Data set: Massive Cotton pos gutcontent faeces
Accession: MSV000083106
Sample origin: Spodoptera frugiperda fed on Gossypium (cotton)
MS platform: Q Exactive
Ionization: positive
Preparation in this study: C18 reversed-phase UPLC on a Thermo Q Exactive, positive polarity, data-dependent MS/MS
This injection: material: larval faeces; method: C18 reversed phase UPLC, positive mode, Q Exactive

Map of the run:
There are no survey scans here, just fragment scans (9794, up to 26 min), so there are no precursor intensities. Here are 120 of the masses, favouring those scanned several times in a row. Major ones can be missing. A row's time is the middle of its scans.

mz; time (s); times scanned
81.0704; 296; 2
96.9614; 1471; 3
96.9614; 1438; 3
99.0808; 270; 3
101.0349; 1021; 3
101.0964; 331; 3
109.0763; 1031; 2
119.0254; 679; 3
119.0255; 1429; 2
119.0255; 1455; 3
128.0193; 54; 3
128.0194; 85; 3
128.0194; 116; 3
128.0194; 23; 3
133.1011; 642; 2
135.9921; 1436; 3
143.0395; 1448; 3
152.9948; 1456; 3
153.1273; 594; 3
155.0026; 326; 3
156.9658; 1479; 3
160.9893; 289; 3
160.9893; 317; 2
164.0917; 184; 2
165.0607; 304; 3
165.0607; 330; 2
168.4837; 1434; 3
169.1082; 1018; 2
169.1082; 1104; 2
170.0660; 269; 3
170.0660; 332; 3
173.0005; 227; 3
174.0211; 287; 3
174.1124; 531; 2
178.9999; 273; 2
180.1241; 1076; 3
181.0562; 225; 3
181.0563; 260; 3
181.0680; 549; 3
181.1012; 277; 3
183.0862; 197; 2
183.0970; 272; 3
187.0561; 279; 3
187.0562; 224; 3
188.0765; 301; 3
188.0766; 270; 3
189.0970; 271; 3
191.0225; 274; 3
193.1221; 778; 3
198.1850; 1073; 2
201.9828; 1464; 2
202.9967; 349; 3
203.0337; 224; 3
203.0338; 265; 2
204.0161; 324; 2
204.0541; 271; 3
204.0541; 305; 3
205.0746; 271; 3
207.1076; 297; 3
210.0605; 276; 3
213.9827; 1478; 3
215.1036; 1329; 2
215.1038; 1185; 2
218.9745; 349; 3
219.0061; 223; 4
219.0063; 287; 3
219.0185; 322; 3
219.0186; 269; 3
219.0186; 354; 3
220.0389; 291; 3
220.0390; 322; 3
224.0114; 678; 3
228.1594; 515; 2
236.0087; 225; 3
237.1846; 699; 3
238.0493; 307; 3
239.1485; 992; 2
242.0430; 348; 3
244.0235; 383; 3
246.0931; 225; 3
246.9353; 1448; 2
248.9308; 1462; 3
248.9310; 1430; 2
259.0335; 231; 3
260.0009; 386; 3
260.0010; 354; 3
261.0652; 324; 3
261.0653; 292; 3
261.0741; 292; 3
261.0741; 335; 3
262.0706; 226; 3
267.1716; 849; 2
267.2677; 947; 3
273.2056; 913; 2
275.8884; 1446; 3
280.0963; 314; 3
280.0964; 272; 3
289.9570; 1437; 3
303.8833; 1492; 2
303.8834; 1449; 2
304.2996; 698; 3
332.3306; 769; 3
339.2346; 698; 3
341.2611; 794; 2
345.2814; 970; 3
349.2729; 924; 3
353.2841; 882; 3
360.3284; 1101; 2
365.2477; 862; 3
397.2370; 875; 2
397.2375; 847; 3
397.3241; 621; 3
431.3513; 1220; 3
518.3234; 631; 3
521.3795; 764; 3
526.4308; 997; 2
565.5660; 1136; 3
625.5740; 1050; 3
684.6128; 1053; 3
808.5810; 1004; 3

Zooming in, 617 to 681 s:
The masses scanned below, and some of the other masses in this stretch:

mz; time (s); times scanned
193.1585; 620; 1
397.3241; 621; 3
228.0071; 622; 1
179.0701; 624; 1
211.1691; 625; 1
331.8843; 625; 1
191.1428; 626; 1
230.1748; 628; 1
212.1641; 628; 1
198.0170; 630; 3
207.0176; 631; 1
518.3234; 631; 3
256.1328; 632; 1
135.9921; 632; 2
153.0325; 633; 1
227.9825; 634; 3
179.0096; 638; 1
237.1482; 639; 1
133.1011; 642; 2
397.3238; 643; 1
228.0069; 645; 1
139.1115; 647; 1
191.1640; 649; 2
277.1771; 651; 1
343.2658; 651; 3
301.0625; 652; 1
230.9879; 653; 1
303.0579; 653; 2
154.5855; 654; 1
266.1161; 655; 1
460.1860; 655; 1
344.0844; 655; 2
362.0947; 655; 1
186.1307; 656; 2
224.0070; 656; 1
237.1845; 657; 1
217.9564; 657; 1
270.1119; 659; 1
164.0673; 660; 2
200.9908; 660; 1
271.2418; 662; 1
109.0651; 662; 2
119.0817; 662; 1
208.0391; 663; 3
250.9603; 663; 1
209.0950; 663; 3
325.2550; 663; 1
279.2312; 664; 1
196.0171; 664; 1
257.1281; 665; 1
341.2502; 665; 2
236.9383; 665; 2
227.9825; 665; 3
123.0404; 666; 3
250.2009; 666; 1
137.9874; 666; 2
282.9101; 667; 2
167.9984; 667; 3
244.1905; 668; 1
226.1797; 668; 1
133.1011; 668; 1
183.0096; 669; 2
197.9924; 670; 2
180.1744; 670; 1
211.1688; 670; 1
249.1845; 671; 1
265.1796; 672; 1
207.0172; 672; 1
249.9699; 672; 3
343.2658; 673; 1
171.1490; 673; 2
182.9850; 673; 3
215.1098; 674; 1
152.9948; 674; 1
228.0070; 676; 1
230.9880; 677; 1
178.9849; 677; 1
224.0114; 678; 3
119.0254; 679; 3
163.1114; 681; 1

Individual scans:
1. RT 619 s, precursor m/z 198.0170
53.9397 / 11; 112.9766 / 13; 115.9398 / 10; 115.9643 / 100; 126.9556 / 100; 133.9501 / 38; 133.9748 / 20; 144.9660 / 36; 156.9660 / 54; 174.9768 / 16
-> Likely inorganic or metal-containing ion.

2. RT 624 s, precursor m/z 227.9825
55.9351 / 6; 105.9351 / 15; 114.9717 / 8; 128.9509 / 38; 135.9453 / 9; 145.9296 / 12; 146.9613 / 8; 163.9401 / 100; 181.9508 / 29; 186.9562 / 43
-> Likely inorganic or metal-containing ion.

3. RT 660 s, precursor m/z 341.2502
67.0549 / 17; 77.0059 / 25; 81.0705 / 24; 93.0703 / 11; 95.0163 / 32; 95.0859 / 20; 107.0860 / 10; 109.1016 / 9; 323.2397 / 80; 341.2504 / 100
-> Fragments with one fitting formula: 109.1016 C8H13+, 107.0860 C8H11+, 95.0859 C7H11+, 93.0703 C7H9+, 81.0705 C6H9+, 67.0549 C5H7+.

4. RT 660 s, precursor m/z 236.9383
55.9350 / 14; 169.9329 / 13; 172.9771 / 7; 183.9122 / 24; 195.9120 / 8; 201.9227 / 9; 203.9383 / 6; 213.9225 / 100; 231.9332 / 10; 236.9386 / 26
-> Likely inorganic or metal-containing ion.

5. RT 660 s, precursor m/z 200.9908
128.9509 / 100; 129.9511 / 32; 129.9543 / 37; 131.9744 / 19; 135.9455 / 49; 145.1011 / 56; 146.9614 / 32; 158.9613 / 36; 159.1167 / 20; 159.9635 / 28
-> Likely inorganic or metal-containing ion.

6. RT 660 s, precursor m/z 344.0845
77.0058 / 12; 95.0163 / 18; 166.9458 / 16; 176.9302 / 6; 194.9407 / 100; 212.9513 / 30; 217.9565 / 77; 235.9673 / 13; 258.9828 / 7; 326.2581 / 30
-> Unassigned.

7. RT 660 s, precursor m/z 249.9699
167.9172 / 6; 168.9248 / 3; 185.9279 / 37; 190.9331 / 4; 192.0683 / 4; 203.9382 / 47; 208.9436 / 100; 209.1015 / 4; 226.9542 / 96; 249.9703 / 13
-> Likely inorganic or metal-containing ion.

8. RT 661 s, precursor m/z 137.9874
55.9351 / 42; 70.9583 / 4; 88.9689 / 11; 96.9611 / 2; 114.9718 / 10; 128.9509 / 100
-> Likely inorganic or metal-containing ion.

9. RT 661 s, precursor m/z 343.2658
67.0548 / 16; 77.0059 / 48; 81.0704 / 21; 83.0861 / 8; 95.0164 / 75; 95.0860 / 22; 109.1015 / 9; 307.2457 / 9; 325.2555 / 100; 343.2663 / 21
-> Ion C20H39O2S+, likely [M+H]+ of C20H38O2S; structure open.
Ranked candidates for C20H38O2S [M+H]+:
  CCCCCC=CCC=CCCCCCCCCS(=O)CCO (in silico) 0.18
  something else 0.82
Peak assignments:
  67.0548 C5H7+
  77.0059 C2H5OS+
  81.0704 C6H9+
  83.0861 C6H11+
  95.0164 C2H7O2S+
  95.0860 C7H11+
  109.1015 C8H13+
  307.2457 C20H35S+ loss of 2 H2O
  343.2663 C20H39O2S+ (precursor)

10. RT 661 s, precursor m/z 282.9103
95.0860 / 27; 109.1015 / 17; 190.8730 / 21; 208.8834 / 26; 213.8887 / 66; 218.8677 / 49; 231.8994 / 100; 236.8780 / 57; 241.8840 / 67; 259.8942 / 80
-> Likely inorganic or metal-containing ion.

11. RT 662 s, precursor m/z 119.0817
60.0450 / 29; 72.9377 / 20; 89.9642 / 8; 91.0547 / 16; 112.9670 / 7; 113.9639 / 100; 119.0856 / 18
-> Tentative composition C4H11N2O2+. Much of the strong signal is not assigned to this ion.

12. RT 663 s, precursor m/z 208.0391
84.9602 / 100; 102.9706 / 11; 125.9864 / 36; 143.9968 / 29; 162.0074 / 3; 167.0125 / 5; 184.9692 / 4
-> Probably not a sample metabolite as such: calcium adduct ion, CaC7H10N3O2+.

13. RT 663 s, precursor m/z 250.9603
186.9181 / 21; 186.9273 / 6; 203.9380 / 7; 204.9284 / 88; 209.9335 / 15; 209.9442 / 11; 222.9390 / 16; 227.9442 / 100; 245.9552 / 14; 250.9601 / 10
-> Likely inorganic or metal-containing ion.

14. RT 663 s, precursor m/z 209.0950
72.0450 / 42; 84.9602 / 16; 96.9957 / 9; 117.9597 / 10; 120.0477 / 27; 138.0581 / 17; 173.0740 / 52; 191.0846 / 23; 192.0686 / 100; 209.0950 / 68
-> Tentative composition C7H17N2O3S+. The call may need more than this one scan.
Peak assignments:
  72.0450 C3H6NO+
  96.9957 CH5O3S+
  120.0477 C4H10NOS+ loss of C3H7NO2
  138.0581 C4H12NO2S+ loss of C3H5NO
  173.0740 C7H13N2OS+ loss of 2 H2O
  191.0846 C7H15N2O2S+ loss of H2O
  192.0686 C7H14NO3S+ loss of NH3
  209.0950 C7H17N2O3S+ (precursor)

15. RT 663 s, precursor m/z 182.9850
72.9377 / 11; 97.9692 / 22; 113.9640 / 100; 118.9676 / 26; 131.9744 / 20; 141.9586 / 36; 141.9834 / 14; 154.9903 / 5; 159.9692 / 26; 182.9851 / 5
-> Probably not a sample metabolite as such: iron adduct ion, FeC5H7N2O2+.

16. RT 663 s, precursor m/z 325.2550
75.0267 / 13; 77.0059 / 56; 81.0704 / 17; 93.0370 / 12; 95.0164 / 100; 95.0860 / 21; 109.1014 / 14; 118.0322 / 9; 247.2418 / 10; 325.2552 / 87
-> Tentative composition C20H37OS+. This ion alone may not settle the call.
Peak assignments:
  75.0267 C3H7S+
  77.0059 C2H5OS+
  81.0704 C6H9+
  93.0370 C3H9OS+
  95.0860 C7H11+
  109.1014 C8H13+
  247.2418 C18H31+ loss of C2H6OS
  325.2552 C20H37OS+ (precursor)

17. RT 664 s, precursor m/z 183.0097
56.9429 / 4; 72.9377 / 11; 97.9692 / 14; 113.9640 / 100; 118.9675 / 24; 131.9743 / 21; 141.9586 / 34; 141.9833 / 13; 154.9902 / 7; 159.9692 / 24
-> Likely inorganic or metal-containing ion.

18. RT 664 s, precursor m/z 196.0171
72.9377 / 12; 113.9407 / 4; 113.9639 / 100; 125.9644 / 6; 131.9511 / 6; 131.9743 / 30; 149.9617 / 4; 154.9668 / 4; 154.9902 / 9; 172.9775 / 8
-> Likely inorganic or metal-containing ion.

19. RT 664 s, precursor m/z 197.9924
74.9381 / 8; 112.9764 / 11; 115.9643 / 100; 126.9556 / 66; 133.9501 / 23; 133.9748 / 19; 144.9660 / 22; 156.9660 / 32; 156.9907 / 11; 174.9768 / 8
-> Likely inorganic or metal-containing ion.

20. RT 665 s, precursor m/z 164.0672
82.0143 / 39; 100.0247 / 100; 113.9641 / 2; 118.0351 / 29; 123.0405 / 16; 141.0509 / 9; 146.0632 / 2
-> Probably not a sample metabolite as such: magnesium adduct ion, MgC6H10N3O+.

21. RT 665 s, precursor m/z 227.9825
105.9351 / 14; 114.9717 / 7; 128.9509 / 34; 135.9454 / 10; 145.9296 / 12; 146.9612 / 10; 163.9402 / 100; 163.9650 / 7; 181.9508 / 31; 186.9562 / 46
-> Likely inorganic or metal-containing ion.

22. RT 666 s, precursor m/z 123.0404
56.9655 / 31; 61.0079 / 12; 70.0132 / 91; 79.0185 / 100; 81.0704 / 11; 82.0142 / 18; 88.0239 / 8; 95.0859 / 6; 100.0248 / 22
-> Probably not a sample metabolite as such: magnesium adduct ion, MgC4H7N2O+.

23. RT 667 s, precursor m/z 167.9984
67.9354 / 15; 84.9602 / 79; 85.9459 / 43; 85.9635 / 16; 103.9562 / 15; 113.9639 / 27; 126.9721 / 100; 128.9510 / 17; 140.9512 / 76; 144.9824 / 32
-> Likely inorganic or metal-containing ion.

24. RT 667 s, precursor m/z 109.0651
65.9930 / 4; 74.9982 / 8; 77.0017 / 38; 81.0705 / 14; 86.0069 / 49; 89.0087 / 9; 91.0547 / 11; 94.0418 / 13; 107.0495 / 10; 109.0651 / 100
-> Ion C7H9O+, likely [M+H]+ of C7H8O; structure open.

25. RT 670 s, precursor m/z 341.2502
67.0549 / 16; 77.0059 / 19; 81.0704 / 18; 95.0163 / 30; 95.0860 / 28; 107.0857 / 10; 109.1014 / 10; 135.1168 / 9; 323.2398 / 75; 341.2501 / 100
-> Fragments with one fitting formula: 135.1168 C10H15+, 109.1014 C8H13+, 107.0857 C8H11+, 95.0860 C7H11+, 81.0704 C6H9+, 67.0549 C5H7+.

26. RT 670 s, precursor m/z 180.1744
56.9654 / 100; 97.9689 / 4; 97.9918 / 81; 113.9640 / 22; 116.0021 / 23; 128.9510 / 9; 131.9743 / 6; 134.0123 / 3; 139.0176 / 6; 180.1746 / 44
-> Tentative composition C12H22N+. May be an in-source fragment. Much of the strong signal is not assigned to this ion.

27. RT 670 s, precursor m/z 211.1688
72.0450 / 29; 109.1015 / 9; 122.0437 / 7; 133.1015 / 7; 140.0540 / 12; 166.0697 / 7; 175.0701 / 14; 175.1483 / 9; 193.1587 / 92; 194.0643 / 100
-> Ion C13H23O2+, likely [M+H]+ of C13H22O2; structure open. Much of the strong signal is not assigned to this ion.

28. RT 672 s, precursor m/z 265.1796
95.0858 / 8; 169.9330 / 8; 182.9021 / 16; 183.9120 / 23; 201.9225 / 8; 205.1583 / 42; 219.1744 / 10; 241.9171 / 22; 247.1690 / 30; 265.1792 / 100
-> The ion is C16H25O3+.

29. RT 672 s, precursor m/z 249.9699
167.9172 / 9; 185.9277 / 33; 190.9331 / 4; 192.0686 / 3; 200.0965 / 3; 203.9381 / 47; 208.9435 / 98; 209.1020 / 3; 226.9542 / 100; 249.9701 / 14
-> Likely inorganic or metal-containing ion.

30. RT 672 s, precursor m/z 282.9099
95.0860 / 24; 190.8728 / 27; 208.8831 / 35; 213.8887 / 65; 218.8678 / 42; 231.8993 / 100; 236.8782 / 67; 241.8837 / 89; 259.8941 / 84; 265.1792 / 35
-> Likely inorganic or metal-containing ion.

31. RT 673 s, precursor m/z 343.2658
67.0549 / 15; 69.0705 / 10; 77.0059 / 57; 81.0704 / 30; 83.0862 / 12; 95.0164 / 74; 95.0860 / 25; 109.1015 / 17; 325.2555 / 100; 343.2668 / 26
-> Ion C20H39O2S+, likely [M+H]+ of C20H38O2S; structure open.
Ranked candidates for C20H38O2S [M+H]+:
  CCCCCC=CCC=CCCCCCCCCS(=O)CCO (in silico) 0.18
  something else 0.82
Peak assignments:
  67.0549 C5H7+
  69.0705 C5H9+
  77.0059 C2H5OS+
  81.0704 C6H9+
  83.0862 C6H11+
  95.0164 C2H7O2S+
  95.0860 C7H11+
  109.1015 C8H13+
  343.2668 C20H39O2S+ (precursor)

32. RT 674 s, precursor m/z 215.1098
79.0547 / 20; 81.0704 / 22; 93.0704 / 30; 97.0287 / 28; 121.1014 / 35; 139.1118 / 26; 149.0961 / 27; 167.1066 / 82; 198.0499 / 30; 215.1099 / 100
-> Losses from the precursor: CH4S to 167.1066. Fragments with one fitting formula: 121.1014 C9H13+, 97.0287 C5H5O2+, 93.0704 C7H9+, 81.0704 C6H9+, 79.0547 C6H7+.

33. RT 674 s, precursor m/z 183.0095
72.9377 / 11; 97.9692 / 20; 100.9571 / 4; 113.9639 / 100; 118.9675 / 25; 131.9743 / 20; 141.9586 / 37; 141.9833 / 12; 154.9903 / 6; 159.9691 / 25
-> Likely inorganic or metal-containing ion.

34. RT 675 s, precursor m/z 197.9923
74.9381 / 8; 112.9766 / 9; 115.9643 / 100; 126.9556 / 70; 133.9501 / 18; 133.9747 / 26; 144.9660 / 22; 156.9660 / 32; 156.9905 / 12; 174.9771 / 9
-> Likely inorganic or metal-containing ion.

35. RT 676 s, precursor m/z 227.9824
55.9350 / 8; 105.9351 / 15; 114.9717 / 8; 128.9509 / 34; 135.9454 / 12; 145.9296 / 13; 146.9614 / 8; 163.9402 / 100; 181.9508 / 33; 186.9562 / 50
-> Likely inorganic or metal-containing ion.

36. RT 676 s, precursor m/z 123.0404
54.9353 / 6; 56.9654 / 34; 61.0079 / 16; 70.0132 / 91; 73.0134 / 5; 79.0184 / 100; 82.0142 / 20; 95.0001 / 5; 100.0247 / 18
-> Probably not a sample metabolite as such: magnesium adduct ion, MgC4H7N2O+.

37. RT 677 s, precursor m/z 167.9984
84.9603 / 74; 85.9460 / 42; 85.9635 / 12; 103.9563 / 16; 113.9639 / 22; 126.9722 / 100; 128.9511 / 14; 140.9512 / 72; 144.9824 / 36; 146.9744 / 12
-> Likely inorganic or metal-containing ion.

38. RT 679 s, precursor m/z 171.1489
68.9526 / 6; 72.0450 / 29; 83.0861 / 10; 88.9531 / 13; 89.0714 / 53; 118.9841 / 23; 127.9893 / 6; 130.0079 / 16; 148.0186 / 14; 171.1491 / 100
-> [M+H]+ of C9H18N2O, probably 3-Cyclohexyl-1,1-dimethylurea, CN(C)C(=O)NC1CCCCC1.
Ranked candidates for C9H18N2O [M+H]+:
  3-Cyclohexyl-1,1-dimethylurea, CN(C)C(=O)NC1CCCCC1 0.71
  something else 0.29
Peak assignments:
  72.0450 C3H6NO+ loss of C6H13N
  83.0861 C6H11+ from *C1CCCCC1
  89.0714 C3H9N2O+ loss of C6H10
  171.1491 C9H19N2O+ (precursor)

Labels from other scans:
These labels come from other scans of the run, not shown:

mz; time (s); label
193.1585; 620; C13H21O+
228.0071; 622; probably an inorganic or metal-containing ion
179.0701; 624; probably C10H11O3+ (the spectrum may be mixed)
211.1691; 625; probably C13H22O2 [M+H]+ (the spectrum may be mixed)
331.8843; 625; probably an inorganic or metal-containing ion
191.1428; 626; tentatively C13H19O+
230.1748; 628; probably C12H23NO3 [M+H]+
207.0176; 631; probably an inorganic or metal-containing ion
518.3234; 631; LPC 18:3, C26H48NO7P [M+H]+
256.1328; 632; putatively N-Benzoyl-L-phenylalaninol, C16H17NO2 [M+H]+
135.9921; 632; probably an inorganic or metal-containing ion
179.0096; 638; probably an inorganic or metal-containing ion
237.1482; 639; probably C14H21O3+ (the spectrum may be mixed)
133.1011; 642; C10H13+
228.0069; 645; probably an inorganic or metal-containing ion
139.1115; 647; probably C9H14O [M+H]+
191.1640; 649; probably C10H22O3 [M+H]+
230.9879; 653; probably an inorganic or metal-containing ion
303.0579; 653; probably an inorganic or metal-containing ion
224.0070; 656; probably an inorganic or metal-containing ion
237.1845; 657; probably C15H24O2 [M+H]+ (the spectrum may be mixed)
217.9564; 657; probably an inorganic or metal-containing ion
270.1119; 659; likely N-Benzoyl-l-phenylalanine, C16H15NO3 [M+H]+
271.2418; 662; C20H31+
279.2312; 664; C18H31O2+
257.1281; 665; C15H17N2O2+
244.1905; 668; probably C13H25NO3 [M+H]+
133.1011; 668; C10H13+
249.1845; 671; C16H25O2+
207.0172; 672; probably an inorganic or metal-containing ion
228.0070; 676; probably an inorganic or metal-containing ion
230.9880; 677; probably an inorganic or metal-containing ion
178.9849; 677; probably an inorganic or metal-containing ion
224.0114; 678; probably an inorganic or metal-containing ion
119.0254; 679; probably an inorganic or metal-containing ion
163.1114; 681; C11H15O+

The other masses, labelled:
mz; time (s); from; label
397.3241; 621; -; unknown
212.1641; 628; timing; probably [M+H-H2O]+ of the molecule that gives 230.1748 (C12H23NO3)
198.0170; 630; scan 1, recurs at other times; probably an inorganic or metal-containing ion (perhaps background, or a peak's tail)
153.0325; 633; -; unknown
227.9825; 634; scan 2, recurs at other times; probably an inorganic or metal-containing ion (perhaps background, or a peak's tail)
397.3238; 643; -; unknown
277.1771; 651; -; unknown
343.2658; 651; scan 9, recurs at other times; probably C20H38O2S [M+H]+ (perhaps background, or a peak's tail)
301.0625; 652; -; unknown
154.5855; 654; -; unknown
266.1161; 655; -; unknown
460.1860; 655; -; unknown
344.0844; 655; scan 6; unknown
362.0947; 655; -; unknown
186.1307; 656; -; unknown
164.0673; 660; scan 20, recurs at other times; probably a magnesium adduct ion (perhaps background, or a peak's tail)
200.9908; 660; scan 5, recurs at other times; probably an inorganic or metal-containing ion (perhaps background, or a peak's tail)
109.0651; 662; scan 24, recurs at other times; probably C7H8O [M+H]+ (perhaps background, or a peak's tail)
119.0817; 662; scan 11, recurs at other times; tentatively C4H11N2O2+ (the spectrum may be mixed) (perhaps background, or a peak's tail)
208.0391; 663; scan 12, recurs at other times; probably a calcium adduct ion (perhaps background, or a peak's tail)
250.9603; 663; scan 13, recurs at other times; probably an inorganic or metal-containing ion (perhaps background, or a peak's tail)
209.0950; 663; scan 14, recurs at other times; tentatively C7H17N2O3S+ (perhaps background, or a peak's tail)
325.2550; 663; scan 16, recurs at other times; tentatively C20H37OS+ (perhaps background, or a peak's tail)
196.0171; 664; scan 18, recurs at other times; probably an inorganic or metal-containing ion (perhaps background, or a peak's tail)
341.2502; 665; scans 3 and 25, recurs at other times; unknown (perhaps background, or a peak's tail)
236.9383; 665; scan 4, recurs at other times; probably an inorganic or metal-containing ion (perhaps background, or a peak's tail)
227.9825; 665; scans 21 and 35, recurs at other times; probably an inorganic or metal-containing ion (perhaps background, or a peak's tail)
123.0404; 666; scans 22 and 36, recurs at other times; probably a magnesium adduct ion (perhaps background, or a peak's tail)
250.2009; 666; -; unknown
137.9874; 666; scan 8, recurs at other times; probably an inorganic or metal-containing ion (perhaps background, or a peak's tail)
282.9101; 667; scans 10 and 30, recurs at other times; probably an inorganic or metal-containing ion (perhaps background, or a peak's tail)
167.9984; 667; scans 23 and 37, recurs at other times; probably an inorganic or metal-containing ion (perhaps background, or a peak's tail)
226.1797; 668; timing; probably [M+H-H2O]+ of the molecule that gives 244.1905 (C13H25NO3)
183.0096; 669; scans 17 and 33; probably an inorganic or metal-containing ion
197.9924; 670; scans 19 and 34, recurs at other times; probably an inorganic or metal-containing ion (perhaps background, or a peak's tail)
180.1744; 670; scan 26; tentatively C12H22N+ (the spectrum may be mixed)
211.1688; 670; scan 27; probably C13H22O2 [M+H]+ (the spectrum may be mixed)
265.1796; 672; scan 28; probably C16H25O3+
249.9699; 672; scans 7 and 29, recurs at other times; probably an inorganic or metal-containing ion (perhaps background, or a peak's tail)
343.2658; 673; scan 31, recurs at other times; probably C20H38O2S [M+H]+ (perhaps background, or a peak's tail)
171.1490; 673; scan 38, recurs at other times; likely 3-Cyclohexyl-1,1-dimethylurea, C9H18N2O [M+H]+ (perhaps background, or a peak's tail)
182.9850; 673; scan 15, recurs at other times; probably an iron adduct ion (perhaps background, or a peak's tail)
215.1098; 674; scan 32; unknown
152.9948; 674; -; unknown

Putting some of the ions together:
- At 628 s, 2 masses probably come from one molecule, C12H23NO3: 230.1748 [M+H]+ and 212.1641 [M+H-H2O]+.
- At 668 s, 2 masses probably come from one molecule, C13H25NO3: 244.1905 [M+H]+ and 226.1797 [M+H-H2O]+.